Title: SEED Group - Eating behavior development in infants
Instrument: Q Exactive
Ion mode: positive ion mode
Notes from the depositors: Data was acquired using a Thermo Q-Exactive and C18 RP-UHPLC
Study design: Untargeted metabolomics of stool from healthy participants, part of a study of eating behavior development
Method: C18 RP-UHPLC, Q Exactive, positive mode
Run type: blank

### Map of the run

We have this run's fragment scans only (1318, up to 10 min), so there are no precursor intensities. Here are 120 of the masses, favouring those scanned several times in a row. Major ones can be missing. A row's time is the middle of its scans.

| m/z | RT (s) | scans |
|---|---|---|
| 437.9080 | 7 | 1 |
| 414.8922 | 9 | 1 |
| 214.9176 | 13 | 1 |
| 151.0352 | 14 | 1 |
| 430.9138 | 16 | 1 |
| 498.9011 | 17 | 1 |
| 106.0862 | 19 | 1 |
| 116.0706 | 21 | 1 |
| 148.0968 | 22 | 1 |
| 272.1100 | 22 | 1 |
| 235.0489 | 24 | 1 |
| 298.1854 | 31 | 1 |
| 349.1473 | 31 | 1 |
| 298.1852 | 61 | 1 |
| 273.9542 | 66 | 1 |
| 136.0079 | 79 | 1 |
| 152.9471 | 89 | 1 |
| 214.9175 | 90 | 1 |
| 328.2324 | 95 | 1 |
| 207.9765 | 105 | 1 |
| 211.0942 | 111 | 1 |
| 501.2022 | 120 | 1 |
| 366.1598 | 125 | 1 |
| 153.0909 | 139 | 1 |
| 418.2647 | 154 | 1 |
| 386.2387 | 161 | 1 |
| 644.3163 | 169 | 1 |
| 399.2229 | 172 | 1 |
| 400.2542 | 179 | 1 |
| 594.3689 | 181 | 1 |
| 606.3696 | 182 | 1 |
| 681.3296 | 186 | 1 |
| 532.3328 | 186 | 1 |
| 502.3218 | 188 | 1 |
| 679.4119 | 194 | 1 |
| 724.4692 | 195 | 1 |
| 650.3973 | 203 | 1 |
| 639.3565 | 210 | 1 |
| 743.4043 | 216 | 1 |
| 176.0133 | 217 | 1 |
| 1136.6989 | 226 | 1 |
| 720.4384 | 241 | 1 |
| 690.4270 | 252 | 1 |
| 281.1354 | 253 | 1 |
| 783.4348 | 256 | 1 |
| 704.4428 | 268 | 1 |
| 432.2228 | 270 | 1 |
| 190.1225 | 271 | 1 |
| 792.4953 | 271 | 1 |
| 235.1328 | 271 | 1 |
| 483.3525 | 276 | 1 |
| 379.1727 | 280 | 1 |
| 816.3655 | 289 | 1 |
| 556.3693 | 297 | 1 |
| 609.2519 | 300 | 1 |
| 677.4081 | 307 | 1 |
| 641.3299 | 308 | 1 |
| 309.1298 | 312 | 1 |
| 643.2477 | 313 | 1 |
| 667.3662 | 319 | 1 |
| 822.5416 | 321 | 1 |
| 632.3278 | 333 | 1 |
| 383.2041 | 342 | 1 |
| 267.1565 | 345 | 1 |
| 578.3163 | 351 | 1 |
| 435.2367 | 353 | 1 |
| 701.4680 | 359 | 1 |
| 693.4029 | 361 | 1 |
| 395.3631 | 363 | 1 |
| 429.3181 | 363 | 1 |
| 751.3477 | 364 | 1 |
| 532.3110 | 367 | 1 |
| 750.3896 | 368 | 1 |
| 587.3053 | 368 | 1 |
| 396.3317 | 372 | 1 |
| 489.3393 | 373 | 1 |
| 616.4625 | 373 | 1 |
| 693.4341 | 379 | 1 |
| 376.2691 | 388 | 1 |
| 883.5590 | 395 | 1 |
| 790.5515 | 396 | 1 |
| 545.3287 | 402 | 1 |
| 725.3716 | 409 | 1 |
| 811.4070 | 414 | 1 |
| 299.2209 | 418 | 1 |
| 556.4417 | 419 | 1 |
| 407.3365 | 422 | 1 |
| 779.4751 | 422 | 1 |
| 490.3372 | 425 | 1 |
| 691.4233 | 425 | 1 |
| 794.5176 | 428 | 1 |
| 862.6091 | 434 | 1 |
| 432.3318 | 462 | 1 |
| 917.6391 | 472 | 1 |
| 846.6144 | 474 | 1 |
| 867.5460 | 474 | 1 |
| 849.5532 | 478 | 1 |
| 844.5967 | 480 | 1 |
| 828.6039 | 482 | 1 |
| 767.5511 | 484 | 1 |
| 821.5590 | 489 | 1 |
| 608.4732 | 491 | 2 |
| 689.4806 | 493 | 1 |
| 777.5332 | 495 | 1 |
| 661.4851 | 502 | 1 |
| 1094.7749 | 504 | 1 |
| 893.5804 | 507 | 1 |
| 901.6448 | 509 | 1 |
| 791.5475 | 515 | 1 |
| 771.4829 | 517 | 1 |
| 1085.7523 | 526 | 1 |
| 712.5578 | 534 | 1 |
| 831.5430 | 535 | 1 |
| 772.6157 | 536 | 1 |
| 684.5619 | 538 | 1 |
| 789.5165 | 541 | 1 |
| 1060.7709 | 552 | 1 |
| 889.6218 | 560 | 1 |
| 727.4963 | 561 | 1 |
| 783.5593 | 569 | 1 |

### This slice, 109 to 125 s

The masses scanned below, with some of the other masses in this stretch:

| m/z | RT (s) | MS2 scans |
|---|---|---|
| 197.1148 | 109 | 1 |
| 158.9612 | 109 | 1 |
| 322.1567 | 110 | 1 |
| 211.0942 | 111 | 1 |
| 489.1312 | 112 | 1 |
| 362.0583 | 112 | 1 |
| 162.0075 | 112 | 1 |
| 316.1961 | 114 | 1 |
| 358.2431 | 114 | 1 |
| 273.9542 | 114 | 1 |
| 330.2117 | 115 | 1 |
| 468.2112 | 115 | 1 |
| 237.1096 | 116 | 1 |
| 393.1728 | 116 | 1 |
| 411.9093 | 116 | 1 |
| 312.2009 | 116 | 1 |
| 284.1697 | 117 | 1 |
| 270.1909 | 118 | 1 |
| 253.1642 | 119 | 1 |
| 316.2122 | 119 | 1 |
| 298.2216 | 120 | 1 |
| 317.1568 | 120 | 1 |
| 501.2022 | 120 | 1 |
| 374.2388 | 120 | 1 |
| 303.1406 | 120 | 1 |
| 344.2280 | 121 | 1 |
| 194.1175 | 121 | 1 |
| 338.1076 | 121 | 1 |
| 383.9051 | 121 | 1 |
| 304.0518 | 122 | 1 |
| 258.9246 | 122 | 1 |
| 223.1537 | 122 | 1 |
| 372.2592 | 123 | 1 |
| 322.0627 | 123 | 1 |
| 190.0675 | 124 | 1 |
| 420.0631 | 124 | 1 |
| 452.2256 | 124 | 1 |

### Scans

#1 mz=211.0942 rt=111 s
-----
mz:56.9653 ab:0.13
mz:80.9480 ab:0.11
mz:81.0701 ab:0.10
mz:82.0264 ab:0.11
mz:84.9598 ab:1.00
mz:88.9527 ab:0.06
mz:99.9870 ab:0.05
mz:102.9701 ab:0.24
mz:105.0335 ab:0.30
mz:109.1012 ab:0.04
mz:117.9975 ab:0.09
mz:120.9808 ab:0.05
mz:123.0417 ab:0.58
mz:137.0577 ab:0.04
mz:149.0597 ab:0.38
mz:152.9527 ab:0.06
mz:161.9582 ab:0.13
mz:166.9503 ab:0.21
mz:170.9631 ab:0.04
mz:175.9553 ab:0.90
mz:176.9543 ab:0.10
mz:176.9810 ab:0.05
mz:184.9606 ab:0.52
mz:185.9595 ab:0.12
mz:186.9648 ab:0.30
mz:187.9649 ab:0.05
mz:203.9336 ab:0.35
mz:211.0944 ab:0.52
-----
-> Ion formula probably C9H16NaO4+. A better scan would help confirm this. Some main peaks are unassigned, so the spectrum may be mixed.

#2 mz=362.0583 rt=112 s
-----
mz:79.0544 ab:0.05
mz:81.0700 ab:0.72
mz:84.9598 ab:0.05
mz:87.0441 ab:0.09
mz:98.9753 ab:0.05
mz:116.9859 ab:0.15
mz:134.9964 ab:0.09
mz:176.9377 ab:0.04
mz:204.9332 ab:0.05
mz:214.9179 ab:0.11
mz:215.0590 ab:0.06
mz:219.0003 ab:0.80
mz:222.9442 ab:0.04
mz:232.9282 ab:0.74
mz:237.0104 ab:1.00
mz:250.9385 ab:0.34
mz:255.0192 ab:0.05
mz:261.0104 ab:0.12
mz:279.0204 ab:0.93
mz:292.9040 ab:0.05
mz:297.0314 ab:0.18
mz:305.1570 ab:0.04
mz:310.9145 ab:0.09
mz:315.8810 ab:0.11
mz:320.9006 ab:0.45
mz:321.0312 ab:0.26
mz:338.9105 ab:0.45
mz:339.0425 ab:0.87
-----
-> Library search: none. No formula scored well. Fragments with one fitting formula: 87.0441 C4H7O2+, 81.0700 C6H9+.

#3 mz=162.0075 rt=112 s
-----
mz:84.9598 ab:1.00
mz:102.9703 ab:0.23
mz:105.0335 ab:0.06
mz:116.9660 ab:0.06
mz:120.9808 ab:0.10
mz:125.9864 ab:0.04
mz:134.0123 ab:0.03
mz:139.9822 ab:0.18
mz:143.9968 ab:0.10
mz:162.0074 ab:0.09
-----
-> Reads as metal adduct ion. (p = 0.64)

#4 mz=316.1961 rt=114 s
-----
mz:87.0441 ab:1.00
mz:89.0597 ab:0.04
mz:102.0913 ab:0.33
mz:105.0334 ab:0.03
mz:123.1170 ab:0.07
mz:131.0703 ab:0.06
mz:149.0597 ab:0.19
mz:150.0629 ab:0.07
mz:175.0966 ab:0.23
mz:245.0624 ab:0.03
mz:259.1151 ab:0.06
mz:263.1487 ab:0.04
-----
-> Ion formula probably C12H30NO8+. Another ion of the same compound would help confirm this. (p = 0.78).
Peak formulas, by exact mass:
- 87.0441 = C4H7O2+
- 89.0597 = C4H9O2+
- 102.0913 = C5H12NO+
- 123.1170 = C9H15+
- 131.0703 = C6H11O3+
- 149.0597 = C9H9O2+
- 263.1487 = C12H23O6+ (loss of 2 H2O + NH3)

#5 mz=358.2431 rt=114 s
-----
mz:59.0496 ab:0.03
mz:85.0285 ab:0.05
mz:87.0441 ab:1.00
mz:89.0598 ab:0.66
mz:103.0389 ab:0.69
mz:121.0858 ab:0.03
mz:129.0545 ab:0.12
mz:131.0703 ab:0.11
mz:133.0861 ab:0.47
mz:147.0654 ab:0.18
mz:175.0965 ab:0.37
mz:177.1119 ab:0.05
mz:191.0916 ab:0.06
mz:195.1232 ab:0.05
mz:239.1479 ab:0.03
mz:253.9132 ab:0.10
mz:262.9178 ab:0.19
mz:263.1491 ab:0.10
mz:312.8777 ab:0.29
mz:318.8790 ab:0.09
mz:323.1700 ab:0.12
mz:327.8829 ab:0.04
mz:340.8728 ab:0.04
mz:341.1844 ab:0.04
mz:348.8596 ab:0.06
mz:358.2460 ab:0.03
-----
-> Ion formula probably C15H36NO8+. Another ion of the same compound would help confirm this. (p = 0.76).
Peak formulas, by exact mass:
- 85.0285 = C4H5O2+
- 87.0441 = C4H7O2+
- 89.0598 = C4H9O2+
- 103.0389 = C4H7O3+
- 129.0545 = C6H9O3+
- 131.0703 = C6H11O3+
- 147.0654 = C6H11O4+
- 175.0965 = C8H15O4+
- 191.0916 = C8H15O5+
- 195.1232 = C8H19O5+
- 263.1491 = C12H23O6+
- 358.2460 = precursor

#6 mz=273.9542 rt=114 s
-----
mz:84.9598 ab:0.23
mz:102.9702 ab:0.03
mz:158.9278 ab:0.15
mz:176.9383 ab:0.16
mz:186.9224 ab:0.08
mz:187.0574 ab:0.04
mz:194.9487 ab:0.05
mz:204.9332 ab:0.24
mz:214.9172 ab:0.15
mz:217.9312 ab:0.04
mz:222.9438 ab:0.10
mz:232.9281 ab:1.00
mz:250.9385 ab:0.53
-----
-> Reads as inorganic or metal-containing ion. (p = 0.80)

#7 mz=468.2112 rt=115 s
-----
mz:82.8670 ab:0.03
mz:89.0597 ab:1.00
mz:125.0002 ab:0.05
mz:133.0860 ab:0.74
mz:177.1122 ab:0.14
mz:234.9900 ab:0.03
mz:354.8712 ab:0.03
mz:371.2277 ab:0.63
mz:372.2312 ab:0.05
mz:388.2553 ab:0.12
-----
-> Tentatively O=S(=O)(O)OCCOCCOCCOCCOCCOCCOCCOCCO (C16H34O12S, [M+NH4]+). (p = 0.65). Likely class: Organic sulfuric acids and derivatives.
Peak formulas, by exact mass:
- 89.0597 = C4H9O2+
- 371.2277 = C16H35O9+ (loss of H3NO3S)
Possible structures for C16H34O12S [M+NH4]+ (probability):
- O=S(=O)(O)OCCOCCOCCOCCOCCOCCOCCOCCO: 0.65
- none of these: 0.35

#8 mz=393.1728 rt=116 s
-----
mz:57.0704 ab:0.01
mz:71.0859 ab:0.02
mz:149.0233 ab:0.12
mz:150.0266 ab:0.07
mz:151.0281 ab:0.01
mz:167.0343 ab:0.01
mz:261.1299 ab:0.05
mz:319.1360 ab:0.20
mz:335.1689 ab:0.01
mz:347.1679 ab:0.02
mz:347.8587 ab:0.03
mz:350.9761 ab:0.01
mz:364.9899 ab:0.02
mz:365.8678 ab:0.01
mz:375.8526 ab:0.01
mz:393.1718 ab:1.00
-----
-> Ion formula probably C15H30NaO10+. (p = 0.64).
Peak formulas, by exact mass:
- 57.0704 = C4H9+
- 71.0859 = C5H11+
- 149.0233 = C8H5O3+
- 167.0343 = C8H7O4+
- 261.1299 = C10H22NaO6+
- 319.1360 = C12H24NaO8+ (loss of C3H6O2)
- 347.1679 = C14H28NaO8+ (loss of CH2O2)
- 393.1718 = precursor

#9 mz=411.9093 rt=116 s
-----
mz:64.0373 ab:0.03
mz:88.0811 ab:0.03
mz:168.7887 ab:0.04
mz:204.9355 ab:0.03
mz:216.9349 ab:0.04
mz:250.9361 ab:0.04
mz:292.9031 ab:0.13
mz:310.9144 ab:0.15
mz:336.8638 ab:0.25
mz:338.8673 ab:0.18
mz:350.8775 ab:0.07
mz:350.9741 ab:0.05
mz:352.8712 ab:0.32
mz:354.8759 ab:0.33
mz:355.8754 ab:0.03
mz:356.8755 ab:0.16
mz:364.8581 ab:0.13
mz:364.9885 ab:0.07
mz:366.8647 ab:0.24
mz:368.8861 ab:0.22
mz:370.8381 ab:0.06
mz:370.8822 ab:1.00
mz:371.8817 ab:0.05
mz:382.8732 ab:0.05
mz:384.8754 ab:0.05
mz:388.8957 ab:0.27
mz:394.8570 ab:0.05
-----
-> Reads as inorganic or metal-containing ion. (p = 0.80)

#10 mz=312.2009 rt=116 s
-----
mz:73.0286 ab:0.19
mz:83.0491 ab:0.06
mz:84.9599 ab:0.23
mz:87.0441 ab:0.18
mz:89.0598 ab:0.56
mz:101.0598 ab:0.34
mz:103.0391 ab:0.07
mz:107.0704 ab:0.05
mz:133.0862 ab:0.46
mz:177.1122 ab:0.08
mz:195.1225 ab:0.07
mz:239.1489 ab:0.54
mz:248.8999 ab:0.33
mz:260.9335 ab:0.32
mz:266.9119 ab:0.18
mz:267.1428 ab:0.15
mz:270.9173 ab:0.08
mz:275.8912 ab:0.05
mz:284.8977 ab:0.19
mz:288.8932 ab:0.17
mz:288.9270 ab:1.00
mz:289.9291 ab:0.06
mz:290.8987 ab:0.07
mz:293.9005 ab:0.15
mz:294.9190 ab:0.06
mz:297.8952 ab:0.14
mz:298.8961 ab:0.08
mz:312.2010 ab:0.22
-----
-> Ion formula probably C13H30NO7+. A better scan would help confirm this. Some main peaks are unassigned, so the spectrum may be mixed.

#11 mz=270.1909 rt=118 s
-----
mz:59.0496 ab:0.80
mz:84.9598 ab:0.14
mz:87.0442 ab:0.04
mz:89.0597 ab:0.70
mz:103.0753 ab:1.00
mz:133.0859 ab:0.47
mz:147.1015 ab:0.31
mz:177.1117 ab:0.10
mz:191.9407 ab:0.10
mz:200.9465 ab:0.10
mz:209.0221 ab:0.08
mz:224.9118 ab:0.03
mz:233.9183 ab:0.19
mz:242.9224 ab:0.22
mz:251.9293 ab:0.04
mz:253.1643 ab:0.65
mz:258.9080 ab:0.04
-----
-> Likely 2,5,8,11,14-Pentaoxahexadecan-16-ol, COCCOCCOCCOCCOCCO (C11H24O6, [M+NH4]+). (p = 0.90). Likely class: Organooxygen compounds.
Peak formulas, by exact mass:
- 59.0496 = C3H7O+
- 89.0597 = C4H9O2+
- 103.0753 = C5H11O2+
- 147.1015 = C7H15O3+
- 253.1643 = C11H25O6+ (loss of NH3)
Possible structures for C11H24O6 [M+NH4]+ (probability):
- 2,5,8,11,14-Pentaoxahexadecan-16-ol, COCCOCCOCCOCCOCCO: 0.90
- none of these: 0.10

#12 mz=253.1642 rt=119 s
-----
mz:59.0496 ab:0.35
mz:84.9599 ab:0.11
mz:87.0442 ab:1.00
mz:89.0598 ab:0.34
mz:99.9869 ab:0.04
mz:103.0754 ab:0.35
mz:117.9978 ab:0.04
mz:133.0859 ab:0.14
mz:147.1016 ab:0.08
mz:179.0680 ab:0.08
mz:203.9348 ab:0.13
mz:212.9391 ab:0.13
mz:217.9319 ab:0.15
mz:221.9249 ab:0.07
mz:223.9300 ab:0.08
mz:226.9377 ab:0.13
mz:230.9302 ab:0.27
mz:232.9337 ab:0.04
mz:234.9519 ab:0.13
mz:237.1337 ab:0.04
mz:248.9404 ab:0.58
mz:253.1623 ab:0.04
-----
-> Comes out with scan 11, and the two masses fit one molecule, C11H24O6, as [M+NH4]+ there and [M+H]+ here. Tentatively 2,5,8,11,14-Pentaoxahexadecan-16-ol, COCCOCCOCCOCCOCCO or a related isomer (C11H24O6, [M+H]+). (p = 0.57). Likely class: Organooxygen compounds.
Peak formulas, by exact mass:
- 59.0496 = C3H7O+
- 87.0442 = C4H7O2+
- 89.0598 = C4H9O2+
- 103.0754 = C5H11O2+
- 147.1016 = C7H15O3+
- 237.1337 = C10H21O6+ (loss of CH4)
- 253.1623 = precursor
Possible structures for C11H24O6 [M+H]+ (probability):
- 2,5,8,11,14-Pentaoxahexadecan-16-ol, COCCOCCOCCOCCOCCO: 0.42
- none of these: 0.58

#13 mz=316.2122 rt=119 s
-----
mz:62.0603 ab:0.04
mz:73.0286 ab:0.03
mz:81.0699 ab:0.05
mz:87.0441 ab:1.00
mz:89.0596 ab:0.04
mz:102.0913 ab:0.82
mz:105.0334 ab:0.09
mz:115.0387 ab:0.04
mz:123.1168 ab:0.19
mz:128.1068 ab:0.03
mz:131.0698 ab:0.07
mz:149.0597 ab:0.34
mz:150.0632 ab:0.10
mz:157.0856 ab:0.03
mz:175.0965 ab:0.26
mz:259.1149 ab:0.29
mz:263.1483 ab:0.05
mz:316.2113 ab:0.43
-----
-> C16H30NO5+; most likely C16H29NO5 as [M+H]+. No structure assigned. (p = 0.71).
Peak formulas, by exact mass:
- 62.0603 = C2H8NO+
- 81.0699 = C6H9+
- 87.0441 = C4H7O2+
- 102.0913 = C5H12NO+
- 105.0334 = C7H5O+
- 115.0387 = C5H7O3+
- 123.1168 = C9H15+
- 131.0698 = C6H11O3+
- 149.0597 = C9H9O2+
- 175.0965 = C8H15O4+
- 316.2113 = precursor
Possible structures for C16H29NO5 [M+H]+ (probability):
- COC(=O)CCC(=O)OCCN1C(C)(C)CC(O)CC1(C)C: 0.22
- CC1(C)CC(OC(=O)CCCC(=O)O)CC(C)(C)N1CCO (in silico): 0.09
- C=C(CC(=O)OC)OOCCN1C(C)(C)CC(O)CC1(C)C: 0.06
- none of these: 0.63

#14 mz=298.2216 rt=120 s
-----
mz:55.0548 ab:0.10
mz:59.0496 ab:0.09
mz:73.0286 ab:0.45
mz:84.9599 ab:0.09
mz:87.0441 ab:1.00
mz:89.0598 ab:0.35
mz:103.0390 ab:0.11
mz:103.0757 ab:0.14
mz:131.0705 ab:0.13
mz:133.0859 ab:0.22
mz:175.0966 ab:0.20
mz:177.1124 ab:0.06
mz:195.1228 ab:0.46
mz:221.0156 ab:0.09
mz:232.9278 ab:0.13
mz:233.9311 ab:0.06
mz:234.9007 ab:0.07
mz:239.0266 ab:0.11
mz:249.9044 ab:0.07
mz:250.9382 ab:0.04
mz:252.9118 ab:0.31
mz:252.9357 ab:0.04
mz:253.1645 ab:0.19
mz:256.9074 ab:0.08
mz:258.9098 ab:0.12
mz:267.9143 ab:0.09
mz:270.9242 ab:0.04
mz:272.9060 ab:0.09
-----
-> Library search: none. No formula scored well. Neutral losses: C2H7N to 253.1645. Fragments with one fitting formula: 89.0598 C4H9O2+, 87.0441 C4H7O2+, 73.0286 C3H5O2+, 59.0496 C3H7O+. Commonly read as 89.0598 (polyethylene glycol unit), though other structures fit.

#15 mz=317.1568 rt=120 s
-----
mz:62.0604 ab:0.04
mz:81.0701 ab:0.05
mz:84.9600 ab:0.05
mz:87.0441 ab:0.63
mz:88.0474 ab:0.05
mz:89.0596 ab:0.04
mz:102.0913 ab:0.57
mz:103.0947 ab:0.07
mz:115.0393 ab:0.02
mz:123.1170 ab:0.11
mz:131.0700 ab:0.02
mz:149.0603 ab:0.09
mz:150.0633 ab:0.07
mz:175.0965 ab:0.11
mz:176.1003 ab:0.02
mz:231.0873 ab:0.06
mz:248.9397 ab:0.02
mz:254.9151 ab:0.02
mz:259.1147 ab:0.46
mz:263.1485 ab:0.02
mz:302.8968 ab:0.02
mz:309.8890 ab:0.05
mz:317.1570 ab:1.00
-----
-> Ion formula probably C13H26NaO7+. Another ion of the same compound would help confirm this. (p = 0.55).
Peak formulas, by exact mass:
- 81.0701 = C6H9+
- 87.0441 = C4H7O2+
- 89.0596 = C4H9O2+
- 123.1170 = C9H15+
- 149.0603 = C9H9O2+
- 175.0965 = C8H15O4+
- 259.1147 = C10H20NaO6+ (loss of C3H6O)
- 317.1570 = precursor

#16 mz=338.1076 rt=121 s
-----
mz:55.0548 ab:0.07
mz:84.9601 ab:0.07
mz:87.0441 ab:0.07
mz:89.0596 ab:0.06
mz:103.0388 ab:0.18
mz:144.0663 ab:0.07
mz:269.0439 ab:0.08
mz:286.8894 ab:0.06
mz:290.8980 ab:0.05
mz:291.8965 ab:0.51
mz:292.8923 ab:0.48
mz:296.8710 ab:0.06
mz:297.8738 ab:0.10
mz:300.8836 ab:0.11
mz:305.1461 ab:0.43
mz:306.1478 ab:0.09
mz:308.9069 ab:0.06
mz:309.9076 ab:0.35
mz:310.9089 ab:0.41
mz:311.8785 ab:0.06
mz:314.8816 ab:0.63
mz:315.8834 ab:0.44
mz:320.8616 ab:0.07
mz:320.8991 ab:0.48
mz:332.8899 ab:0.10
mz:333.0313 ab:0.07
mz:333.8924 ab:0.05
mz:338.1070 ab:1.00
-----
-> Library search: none. No formula scored well. Fragments with one fitting formula: 103.0388 C4H7O3+, 89.0596 C4H9O2+, 87.0441 C4H7O2+.

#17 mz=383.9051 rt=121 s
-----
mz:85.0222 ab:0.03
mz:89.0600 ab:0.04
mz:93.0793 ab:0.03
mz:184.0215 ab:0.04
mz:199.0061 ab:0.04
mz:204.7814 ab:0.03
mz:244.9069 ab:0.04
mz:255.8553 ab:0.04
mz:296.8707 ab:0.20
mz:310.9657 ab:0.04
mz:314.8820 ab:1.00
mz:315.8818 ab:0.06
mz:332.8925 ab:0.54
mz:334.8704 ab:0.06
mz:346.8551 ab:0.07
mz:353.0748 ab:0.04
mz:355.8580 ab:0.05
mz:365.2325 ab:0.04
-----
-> Reads as inorganic or metal-containing ion. (p = 0.80)

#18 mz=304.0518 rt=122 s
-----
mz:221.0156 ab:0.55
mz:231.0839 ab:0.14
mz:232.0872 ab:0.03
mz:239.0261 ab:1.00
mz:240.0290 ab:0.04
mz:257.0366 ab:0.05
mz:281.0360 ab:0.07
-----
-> Reads as metal adduct ion. (p = 0.55)

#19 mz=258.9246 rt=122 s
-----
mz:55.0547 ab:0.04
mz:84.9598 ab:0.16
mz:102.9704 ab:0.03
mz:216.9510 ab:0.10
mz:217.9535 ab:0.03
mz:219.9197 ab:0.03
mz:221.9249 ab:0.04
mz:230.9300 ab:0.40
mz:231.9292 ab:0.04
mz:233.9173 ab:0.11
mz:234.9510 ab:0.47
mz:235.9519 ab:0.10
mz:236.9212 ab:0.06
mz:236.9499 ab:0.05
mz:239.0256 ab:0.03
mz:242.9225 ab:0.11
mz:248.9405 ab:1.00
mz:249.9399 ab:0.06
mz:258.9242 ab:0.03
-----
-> Reads as inorganic or metal-containing ion. (p = 0.80)

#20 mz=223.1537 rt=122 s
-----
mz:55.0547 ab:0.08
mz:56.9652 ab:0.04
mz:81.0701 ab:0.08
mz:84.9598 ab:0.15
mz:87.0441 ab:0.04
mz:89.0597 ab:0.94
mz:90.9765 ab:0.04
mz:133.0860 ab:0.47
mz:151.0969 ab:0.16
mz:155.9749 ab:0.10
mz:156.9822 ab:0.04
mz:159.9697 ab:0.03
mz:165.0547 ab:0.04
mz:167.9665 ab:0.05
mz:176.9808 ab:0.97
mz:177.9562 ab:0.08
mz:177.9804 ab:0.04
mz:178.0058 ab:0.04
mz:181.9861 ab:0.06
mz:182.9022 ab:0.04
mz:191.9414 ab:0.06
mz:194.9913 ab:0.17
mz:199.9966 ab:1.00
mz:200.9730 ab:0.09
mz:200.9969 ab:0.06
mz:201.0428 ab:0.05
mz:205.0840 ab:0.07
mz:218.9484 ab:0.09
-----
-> C10H23O5+; most likely C10H22O5 as [M+H]+. No structure assigned. Some main peaks are unassigned, so the spectrum may be mixed.

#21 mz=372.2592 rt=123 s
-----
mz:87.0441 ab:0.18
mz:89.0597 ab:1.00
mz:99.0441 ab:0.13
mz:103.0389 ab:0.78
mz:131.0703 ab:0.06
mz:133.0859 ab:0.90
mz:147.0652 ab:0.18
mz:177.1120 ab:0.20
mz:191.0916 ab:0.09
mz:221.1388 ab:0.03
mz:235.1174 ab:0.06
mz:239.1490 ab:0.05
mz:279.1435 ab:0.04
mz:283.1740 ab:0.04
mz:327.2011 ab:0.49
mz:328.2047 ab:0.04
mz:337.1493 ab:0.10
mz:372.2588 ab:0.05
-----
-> C16H38NO8+; most likely C16H34O8 as [M+NH4]+. No structure assigned. (p = 0.83).
Peak formulas, by exact mass:
- 87.0441 = C4H7O2+
- 89.0597 = C4H9O2+
- 99.0441 = C5H7O2+
- 103.0389 = C4H7O3+
- 131.0703 = C6H11O3+
- 147.0652 = C6H11O4+
- 191.0916 = C8H15O5+
- 239.1490 = C10H23O6+
- 327.2011 = C14H31O8+ (loss of C2H7N)
- 372.2588 = precursor
Possible structures for C16H34O8 [M+NH4]+ (probability):
- CCOCCOCCOCCOCCOCCOCCOCCO: 0.13
- none of these: 0.87

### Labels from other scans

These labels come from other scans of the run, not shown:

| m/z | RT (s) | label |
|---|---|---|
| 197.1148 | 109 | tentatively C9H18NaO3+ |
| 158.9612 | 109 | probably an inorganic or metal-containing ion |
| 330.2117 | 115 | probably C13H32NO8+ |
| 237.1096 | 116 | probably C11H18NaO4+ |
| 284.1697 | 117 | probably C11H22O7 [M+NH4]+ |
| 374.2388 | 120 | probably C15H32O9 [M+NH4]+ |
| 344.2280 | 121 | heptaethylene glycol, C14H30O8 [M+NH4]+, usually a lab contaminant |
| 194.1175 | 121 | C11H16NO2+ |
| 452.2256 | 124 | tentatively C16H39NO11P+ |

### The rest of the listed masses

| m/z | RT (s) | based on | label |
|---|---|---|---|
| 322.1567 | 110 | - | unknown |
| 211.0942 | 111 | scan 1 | tentatively C9H16NaO4+ (the spectrum may be mixed) |
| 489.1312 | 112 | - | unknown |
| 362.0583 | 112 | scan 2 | unknown |
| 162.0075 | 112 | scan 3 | probably a metal adduct ion |
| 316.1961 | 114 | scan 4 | tentatively C12H30NO8+ |
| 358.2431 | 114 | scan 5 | tentatively C15H36NO8+ |
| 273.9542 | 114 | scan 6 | probably an inorganic or metal-containing ion |
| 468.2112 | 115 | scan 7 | tentatively O=S(=O)(O)OCCOCCOCCOCCOCCOCCOCCOCCO, C16H34O12S [M+NH4]+, usually a lab contaminant |
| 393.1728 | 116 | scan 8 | tentatively C15H30NaO10+ |
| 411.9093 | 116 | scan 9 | probably an inorganic or metal-containing ion |
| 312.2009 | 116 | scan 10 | tentatively C13H30NO7+ (the spectrum may be mixed) |
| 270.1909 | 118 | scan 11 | likely 2,5,8,11,14-Pentaoxahexadecan-16-ol, C11H24O6 [M+NH4]+, usually a lab contaminant |
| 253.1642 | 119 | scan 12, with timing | probably [M+H]+ of the molecule that gives 270.1909 (likely 2,5,8,11,14-Pentaoxahexadecan-16-ol), usually a lab contaminant |
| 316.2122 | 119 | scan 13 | probably C16H29NO5 [M+H]+ |
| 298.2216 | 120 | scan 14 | unknown |
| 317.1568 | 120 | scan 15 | tentatively C13H26NaO7+ |
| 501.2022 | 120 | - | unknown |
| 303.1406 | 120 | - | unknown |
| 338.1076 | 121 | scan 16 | unknown |
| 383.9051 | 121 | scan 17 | probably an inorganic or metal-containing ion |
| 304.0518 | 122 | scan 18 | probably a metal adduct ion |
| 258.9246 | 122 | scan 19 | probably an inorganic or metal-containing ion |
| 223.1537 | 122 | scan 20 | probably C10H22O5 [M+H]+ (the spectrum may be mixed) |
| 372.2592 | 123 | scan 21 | probably C16H34O8 [M+NH4]+ |
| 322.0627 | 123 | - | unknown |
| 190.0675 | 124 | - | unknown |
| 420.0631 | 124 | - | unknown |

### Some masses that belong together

- At 118 s, 2 masses probably come from one molecule, likely 2,5,8,11,14-Pentaoxahexadecan-16-ol (C11H24O6), usually a lab contaminant: 270.1909 [M+NH4]+ and 253.1642 [M+H]+.